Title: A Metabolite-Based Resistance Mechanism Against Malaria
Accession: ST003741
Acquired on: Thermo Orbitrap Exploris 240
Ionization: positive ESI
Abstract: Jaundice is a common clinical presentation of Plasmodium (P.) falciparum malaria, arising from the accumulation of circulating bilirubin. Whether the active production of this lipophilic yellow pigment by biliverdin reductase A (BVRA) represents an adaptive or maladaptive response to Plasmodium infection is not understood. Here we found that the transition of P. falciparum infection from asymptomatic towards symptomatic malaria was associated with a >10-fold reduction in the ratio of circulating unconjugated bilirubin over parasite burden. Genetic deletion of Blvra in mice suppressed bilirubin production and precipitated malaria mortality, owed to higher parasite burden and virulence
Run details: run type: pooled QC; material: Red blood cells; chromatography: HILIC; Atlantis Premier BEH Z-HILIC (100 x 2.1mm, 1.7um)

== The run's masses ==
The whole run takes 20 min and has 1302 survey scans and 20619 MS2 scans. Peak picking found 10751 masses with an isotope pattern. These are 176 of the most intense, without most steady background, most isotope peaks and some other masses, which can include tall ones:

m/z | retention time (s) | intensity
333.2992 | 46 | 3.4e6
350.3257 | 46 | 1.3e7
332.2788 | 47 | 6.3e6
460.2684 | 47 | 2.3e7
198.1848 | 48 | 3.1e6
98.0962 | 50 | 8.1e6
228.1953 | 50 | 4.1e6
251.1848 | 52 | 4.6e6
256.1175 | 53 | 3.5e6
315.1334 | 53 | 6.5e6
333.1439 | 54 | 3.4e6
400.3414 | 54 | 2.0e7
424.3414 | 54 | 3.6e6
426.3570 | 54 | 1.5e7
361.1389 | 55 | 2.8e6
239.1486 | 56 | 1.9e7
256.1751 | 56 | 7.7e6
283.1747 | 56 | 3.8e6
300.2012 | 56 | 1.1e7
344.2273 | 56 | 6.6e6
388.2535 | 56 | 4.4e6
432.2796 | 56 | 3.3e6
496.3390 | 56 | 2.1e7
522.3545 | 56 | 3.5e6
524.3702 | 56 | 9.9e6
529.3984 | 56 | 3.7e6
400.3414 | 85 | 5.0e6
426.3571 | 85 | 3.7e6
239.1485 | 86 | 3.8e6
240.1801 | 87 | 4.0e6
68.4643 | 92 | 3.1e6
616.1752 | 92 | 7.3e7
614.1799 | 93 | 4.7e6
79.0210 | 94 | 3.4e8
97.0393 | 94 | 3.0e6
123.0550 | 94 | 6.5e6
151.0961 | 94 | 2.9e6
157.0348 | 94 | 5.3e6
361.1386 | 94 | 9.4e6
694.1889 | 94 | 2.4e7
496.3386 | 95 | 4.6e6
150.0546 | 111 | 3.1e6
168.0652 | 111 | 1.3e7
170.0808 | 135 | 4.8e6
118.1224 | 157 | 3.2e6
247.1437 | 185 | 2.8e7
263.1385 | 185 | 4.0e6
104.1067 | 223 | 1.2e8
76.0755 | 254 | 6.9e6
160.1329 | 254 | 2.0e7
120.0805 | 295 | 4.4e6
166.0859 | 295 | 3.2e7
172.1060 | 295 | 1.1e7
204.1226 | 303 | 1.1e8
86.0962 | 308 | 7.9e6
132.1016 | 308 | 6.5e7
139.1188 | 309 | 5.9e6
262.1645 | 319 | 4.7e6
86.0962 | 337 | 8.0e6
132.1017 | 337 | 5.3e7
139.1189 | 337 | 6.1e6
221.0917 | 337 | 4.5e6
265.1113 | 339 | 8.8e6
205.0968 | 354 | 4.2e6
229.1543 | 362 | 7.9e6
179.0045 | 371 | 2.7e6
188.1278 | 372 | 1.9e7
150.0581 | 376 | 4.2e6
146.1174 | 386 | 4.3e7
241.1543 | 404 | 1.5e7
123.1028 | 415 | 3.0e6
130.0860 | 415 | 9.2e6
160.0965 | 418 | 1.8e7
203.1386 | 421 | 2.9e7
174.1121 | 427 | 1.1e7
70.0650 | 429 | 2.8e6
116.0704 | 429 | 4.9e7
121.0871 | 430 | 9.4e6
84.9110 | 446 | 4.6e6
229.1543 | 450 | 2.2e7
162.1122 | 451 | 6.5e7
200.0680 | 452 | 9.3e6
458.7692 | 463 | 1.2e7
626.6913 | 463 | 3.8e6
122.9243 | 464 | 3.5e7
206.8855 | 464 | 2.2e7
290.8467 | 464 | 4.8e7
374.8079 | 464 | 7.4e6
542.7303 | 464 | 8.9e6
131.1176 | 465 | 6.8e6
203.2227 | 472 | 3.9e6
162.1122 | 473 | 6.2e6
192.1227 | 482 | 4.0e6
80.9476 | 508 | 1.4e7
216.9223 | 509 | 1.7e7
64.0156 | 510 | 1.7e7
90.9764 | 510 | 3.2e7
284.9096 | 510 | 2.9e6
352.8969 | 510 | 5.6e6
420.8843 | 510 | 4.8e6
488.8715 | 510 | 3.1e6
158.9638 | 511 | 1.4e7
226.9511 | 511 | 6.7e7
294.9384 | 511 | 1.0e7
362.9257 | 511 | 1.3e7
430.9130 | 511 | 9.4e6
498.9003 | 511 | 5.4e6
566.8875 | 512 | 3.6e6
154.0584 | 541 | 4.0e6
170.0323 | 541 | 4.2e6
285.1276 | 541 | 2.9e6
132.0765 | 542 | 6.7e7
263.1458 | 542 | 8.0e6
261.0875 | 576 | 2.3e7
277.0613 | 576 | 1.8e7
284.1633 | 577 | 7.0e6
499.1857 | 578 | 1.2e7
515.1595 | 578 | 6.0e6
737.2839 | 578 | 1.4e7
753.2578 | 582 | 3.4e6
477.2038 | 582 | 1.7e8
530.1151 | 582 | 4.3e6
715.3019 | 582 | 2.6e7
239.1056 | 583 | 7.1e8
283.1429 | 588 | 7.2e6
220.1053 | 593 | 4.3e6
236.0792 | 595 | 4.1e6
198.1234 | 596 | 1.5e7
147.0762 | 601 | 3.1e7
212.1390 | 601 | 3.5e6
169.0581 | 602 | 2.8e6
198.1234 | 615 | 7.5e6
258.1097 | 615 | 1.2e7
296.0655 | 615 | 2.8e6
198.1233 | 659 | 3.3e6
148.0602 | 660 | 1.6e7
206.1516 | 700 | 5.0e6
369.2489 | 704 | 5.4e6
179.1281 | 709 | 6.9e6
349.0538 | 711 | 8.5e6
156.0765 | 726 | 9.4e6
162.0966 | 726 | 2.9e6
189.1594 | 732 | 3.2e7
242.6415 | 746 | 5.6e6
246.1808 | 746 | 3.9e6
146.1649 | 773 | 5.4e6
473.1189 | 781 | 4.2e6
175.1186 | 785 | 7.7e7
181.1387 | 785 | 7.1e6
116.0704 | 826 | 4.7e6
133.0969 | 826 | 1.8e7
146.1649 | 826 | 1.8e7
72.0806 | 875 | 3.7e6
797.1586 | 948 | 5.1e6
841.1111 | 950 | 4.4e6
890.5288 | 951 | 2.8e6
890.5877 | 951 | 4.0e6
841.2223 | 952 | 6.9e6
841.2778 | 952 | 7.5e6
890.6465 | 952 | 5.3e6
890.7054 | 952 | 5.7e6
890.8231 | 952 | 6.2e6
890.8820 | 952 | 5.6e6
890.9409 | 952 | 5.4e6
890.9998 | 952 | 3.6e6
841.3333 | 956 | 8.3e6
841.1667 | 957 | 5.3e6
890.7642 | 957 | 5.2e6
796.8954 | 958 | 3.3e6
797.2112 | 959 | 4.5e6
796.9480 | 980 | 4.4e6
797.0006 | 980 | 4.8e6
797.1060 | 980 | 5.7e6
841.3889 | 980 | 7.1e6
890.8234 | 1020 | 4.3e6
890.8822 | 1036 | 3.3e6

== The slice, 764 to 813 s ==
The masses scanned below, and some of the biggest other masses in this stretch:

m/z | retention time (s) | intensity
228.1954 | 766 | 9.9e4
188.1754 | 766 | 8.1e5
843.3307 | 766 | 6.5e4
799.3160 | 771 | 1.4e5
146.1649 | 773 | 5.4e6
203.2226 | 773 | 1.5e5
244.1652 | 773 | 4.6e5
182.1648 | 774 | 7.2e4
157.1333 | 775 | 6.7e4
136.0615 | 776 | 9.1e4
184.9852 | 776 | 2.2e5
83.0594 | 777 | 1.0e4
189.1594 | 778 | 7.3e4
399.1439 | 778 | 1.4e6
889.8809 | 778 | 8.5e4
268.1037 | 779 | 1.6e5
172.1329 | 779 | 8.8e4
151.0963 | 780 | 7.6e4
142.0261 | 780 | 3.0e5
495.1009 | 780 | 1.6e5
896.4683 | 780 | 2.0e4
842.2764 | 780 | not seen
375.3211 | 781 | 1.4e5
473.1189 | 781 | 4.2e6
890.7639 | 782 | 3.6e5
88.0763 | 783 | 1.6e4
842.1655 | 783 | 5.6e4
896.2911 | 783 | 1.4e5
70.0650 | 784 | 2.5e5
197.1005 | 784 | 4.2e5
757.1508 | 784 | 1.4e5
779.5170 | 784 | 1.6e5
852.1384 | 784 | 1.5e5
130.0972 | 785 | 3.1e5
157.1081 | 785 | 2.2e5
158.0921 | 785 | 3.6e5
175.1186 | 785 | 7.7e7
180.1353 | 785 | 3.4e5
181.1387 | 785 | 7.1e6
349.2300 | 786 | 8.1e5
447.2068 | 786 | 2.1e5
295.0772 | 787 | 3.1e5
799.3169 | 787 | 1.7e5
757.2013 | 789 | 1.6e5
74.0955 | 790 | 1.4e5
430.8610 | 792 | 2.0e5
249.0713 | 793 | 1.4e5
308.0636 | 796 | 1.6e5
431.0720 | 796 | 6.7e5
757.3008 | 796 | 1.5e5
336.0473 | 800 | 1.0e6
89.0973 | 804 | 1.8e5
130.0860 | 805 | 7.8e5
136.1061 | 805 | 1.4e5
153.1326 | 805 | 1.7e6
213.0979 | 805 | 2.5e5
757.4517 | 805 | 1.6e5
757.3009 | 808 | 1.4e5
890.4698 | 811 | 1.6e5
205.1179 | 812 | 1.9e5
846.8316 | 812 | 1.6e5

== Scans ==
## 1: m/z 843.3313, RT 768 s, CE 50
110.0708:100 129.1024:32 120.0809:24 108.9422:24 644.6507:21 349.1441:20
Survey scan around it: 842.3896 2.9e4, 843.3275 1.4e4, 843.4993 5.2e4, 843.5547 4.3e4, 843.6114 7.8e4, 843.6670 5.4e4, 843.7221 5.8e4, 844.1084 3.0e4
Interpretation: Low-mass fragments fit 129.1024 C6H13N2O+, 120.0809 C8H10N+, 110.0708 C5H8N3+. No confident formula. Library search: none. The spectrum may be mixed.

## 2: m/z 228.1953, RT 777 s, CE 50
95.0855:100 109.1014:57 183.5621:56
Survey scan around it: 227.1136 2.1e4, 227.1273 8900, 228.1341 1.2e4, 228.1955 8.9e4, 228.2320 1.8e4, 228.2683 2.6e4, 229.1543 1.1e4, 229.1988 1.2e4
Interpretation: Composition C13H26NO2+; not identified further.
Annotated peaks:
- 109.1014 C8H13+
- 95.0855 C7H11+

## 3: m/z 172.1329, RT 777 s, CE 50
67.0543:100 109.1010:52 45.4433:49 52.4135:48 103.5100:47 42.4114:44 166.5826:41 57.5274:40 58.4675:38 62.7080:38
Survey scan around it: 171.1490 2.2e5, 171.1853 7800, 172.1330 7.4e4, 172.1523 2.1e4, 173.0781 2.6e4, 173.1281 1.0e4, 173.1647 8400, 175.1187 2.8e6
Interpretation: Composition C9H18NO2+; not identified further. Some main peaks are unassigned, so the spectrum may be mixed.

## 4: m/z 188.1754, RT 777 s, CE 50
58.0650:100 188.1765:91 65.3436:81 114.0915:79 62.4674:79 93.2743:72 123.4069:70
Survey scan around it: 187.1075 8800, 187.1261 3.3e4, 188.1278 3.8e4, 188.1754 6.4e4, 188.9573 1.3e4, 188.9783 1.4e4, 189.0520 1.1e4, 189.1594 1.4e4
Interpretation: Likely formula C9H21N3O ([M+H]+, ion C9H22N3O+). Some main peaks are unassigned, so the spectrum may be mixed.

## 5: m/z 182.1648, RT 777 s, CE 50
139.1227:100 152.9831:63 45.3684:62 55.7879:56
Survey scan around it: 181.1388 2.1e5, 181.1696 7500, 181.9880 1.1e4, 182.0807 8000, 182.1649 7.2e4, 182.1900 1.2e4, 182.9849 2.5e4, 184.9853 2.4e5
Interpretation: Composition C10H20N3+; not identified further. A better scan would help confirm this. Some main peaks are unassigned, so the spectrum may be mixed.

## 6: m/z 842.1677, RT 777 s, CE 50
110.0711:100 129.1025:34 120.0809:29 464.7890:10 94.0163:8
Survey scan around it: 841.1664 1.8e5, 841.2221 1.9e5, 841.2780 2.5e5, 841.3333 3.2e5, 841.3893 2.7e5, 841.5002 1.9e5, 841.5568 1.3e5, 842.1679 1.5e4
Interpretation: Low-mass fragments fit 129.1025 C6H13N2O+, 120.0809 C8H10N+, 110.0711 C5H8N3+. No confident formula. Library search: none. The spectrum may be mixed.

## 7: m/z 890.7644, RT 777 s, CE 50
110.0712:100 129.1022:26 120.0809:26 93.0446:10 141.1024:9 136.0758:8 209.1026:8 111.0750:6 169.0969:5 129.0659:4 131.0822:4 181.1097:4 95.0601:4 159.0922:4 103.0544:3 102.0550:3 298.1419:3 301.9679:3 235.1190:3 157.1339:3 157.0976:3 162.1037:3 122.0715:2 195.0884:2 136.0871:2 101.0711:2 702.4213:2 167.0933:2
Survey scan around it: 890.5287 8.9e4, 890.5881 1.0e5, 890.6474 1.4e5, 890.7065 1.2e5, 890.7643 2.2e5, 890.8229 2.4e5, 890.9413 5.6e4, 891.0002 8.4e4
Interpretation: Low-mass fragments fit 141.1024 C7H13N2O+, 136.0758 C8H10NO+, 129.1022 C6H13N2O+, 120.0809 C8H10N+, 110.0712 C5H8N3+, 93.0446 C5H5N2+. No confident formula. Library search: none. The spectrum may be mixed.

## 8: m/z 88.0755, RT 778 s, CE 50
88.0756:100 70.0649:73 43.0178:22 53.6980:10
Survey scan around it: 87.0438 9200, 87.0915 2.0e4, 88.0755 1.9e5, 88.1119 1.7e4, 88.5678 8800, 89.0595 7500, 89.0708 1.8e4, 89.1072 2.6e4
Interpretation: Likely formula C4H9NO ([M+H]+, ion C4H10NO+).
Candidates for C4H9NO [M+H]+, with the chance of each:
- Dimethylacetamide, CC(=O)N(C)C: 24%
- 3-aminobutan-2-one, CC(=O)C(C)N: 7%
- pyrrolidin-3-ol, OC1CCNC1: 4%
- 2-(1-Aziridinyl)ethanol, OCCN1CC1: 3%
- not listed: 62%
Annotated peaks:
- 88.0756 precursor
- 70.0649 C4H8N+
- 43.0178 C2H3O+

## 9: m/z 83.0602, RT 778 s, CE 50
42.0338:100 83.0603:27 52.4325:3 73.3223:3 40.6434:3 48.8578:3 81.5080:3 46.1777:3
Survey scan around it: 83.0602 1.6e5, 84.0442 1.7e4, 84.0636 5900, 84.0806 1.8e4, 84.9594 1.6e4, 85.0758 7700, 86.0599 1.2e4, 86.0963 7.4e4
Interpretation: Composition C4H7N2+; not identified further. A better scan would help confirm this.
Annotated peaks:
- 83.0603 precursor
- 42.0338 C2H4N+

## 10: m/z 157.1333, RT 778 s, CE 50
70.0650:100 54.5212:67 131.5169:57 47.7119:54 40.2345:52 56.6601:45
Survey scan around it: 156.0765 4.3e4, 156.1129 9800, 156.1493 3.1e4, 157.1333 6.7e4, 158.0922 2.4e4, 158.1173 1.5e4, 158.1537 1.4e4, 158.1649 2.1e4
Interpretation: Composition C8H17N2O+; not identified further. A better scan would help confirm this. Some main peaks are unassigned, so the spectrum may be mixed.

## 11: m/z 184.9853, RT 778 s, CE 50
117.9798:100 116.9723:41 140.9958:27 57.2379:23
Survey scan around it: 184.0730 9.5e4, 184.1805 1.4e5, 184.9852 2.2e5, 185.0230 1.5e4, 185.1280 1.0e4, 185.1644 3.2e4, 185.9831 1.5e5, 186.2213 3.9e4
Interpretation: Likely inorganic or metal-containing ion. A better scan would help confirm this.

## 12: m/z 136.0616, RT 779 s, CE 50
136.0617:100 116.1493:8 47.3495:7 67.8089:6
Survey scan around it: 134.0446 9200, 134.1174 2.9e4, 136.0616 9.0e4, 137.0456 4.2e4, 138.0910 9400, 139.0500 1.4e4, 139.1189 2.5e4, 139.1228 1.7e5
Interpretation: Composition C5H6N5+; not identified further. A better scan would help confirm this.

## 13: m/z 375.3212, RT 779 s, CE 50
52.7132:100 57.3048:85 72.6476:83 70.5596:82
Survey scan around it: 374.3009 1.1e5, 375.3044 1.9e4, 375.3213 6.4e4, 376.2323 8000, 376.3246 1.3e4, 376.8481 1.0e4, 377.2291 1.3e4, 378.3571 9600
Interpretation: Best ion formula, uncertain: C20H43N2O4+. A better scan would help confirm this. Some main peaks are unassigned, so the spectrum may be mixed.

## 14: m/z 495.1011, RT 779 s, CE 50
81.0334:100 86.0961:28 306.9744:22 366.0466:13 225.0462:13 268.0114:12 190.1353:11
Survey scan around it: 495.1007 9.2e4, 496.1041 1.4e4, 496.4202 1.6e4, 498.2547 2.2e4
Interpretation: Likely formula C14H26N4O10P2 ([M+Na]+, ion C14H26N4NaO10P2+). Class: Organooxygen compounds. This ion alone may not settle the call.
Annotated peaks:
- 306.9744 C7H10NaO8P2+
- 86.0961 C5H12N+
- 81.0334 C5H5O+

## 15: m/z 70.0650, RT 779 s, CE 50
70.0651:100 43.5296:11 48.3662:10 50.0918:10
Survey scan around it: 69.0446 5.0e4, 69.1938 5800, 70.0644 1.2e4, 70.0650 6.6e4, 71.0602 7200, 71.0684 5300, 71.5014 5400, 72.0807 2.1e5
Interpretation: Best ion formula, uncertain: C4H8N+. A better scan would help confirm this.

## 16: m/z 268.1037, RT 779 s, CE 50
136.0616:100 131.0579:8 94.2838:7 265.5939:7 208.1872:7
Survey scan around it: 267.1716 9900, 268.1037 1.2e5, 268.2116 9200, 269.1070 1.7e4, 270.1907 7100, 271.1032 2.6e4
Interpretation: Composition C10H14N5O4+; not identified further.
Candidates for C10H13N5O4 [M+H]+, with the chance of each:
- 2-(hydroxymethyl)-5-(2-imino-1H-purin-9-yl)oxolane-3,4-diol, N=c1nc2c(c[nH]1)ncn2C1OC(CO)C(O)C1O: 15%
- Adenosine, Nc1ncnc2c1ncn2C1OC(CO)C(O)C1O: 6%
- Nc1nncc2c1ncn2C1OC(CO)C(O)C1O: 3%
- not listed: 76%
Annotated peaks:
- 136.0616 C5H6N5+

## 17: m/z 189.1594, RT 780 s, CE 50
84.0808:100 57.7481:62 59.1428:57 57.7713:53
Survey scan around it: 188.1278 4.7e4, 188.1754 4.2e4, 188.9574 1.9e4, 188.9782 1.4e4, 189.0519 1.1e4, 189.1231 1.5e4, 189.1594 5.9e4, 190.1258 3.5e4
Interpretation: Best ion formula, uncertain: C9H21N2O2+. A better scan would help confirm this. Some main peaks are unassigned, so the spectrum may be mixed.

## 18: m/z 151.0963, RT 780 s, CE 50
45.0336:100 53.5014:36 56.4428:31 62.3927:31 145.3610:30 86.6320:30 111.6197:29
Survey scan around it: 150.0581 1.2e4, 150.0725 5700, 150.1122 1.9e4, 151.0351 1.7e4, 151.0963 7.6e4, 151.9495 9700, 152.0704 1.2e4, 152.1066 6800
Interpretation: Composition C6H15O4+; not identified further. A better scan would help confirm this. Some main peaks are unassigned, so the spectrum may be mixed.

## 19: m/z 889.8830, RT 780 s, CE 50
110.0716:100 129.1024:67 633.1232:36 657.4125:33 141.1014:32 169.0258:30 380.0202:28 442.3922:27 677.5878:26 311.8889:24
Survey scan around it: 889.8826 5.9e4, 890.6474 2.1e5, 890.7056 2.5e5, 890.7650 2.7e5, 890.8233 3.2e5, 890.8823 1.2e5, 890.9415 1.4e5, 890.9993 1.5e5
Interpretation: Low-mass fragments fit 129.1024 C6H13N2O+, 110.0716 C5H8N3+. No confident formula. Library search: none. The spectrum may be mixed.

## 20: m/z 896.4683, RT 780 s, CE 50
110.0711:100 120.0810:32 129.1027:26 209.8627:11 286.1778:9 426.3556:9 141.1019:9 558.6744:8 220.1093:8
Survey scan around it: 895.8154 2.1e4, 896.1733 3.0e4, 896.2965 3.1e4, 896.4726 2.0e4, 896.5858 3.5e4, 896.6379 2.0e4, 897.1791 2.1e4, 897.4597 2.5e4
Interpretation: Low-mass fragments fit 141.1019 C7H13N2O+, 120.0810 C8H10N+, 110.0711 C5H8N3+. No confident formula. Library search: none. The spectrum may be mixed.

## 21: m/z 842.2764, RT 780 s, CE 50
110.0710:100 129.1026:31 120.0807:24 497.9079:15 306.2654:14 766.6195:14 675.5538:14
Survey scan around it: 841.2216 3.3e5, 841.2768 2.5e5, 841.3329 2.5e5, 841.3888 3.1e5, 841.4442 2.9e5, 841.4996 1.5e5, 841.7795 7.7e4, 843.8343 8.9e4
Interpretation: Low-mass fragments fit 120.0807 C8H10N+, 110.0710 C5H8N3+. No confident formula. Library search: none.

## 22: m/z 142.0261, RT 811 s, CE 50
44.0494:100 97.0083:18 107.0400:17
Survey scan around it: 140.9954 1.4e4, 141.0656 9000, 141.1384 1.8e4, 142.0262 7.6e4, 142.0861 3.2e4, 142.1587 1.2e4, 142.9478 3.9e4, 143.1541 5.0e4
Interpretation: Composition C2H9NO4P+; not identified further.
Annotated peaks:
- 44.0494 C2H6N+

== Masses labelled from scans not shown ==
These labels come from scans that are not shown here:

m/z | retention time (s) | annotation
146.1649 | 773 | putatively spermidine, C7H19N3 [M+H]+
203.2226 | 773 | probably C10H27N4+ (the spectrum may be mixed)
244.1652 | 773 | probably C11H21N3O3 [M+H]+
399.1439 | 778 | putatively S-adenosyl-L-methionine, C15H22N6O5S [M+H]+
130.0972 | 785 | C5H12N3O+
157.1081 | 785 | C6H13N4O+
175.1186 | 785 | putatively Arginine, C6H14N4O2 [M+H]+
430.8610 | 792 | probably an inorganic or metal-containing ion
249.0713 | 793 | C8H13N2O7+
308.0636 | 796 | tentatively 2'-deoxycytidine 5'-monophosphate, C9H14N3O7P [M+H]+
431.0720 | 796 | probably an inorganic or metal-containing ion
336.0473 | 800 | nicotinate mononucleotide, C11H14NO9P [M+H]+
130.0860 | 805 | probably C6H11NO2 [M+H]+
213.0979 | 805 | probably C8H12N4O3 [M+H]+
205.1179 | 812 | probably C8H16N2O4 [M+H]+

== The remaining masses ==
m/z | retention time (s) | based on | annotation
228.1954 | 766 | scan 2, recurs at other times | C13H26NO2+ (perhaps background, or a peak's tail)
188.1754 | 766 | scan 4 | probably C9H21N3O [M+H]+ (the spectrum may be mixed)
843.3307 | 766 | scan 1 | unknown
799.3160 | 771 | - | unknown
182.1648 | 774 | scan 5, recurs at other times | probably C10H20N3+ (the spectrum may be mixed) (perhaps background, or a peak's tail)
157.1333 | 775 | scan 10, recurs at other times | probably C8H17N2O+ (the spectrum may be mixed) (perhaps background, or a peak's tail)
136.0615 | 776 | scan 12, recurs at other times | probably C5H6N5+ (perhaps background, or a peak's tail)
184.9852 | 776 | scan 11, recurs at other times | probably an inorganic or metal-containing ion (perhaps background, or a peak's tail)
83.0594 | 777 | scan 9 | probably C4H7N2+
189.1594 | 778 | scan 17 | tentatively C9H21N2O2+ (the spectrum may be mixed)
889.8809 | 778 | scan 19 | unknown
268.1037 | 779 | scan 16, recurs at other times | C10H14N5O4+ (perhaps background, or a peak's tail)
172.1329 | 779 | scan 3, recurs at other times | probably C9H18NO2+ (the spectrum may be mixed) (perhaps background, or a peak's tail)
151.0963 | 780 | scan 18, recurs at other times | probably C6H15O4+ (the spectrum may be mixed) (perhaps background, or a peak's tail)
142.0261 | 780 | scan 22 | C2H9NO4P+
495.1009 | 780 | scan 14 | probably C14H26N4O10P2 [M+Na]+
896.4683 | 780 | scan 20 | unknown
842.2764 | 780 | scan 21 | unknown
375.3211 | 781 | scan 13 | tentatively C20H43N2O4+ (the spectrum may be mixed)
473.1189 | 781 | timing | probably [M+H]+ of the molecule that gives 495.1009 (C14H26N4O10P2)
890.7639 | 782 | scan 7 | unknown
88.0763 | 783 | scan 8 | probably C4H9NO [M+H]+
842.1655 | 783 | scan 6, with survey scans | probably an isotope peak of 841.8344
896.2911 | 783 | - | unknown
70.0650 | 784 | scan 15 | tentatively C4H8N+
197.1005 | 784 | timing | probably [M+Na]+ of the molecule that gives 175.1186 (putatively Arginine)
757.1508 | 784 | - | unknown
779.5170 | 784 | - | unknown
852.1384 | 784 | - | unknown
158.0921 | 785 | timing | probably [M+H-NH3]+ of the molecule that gives 175.1186 (putatively Arginine)
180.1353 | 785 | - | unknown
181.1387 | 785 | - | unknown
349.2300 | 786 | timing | probably [2M+H]+ of the molecule that gives 175.1186 (putatively Arginine)
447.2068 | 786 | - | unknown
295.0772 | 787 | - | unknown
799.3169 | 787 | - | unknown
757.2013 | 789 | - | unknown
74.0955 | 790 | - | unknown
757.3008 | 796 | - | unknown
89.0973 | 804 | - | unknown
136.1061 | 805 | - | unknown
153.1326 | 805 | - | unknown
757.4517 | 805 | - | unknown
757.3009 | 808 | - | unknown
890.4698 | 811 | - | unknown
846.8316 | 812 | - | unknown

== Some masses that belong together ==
- At 780 s, 2 masses probably come from one molecule, C14H26N4O10P2: 495.1009 [M+Na]+ and 473.1189 [M+H]+.
- At 785 s, 4 masses probably come from one molecule, putatively Arginine (C6H14N4O2): 175.1186 [M+H]+, 197.1005 [M+Na]+, 349.2300 [2M+H]+ and 158.0921 [M+H-NH3]+.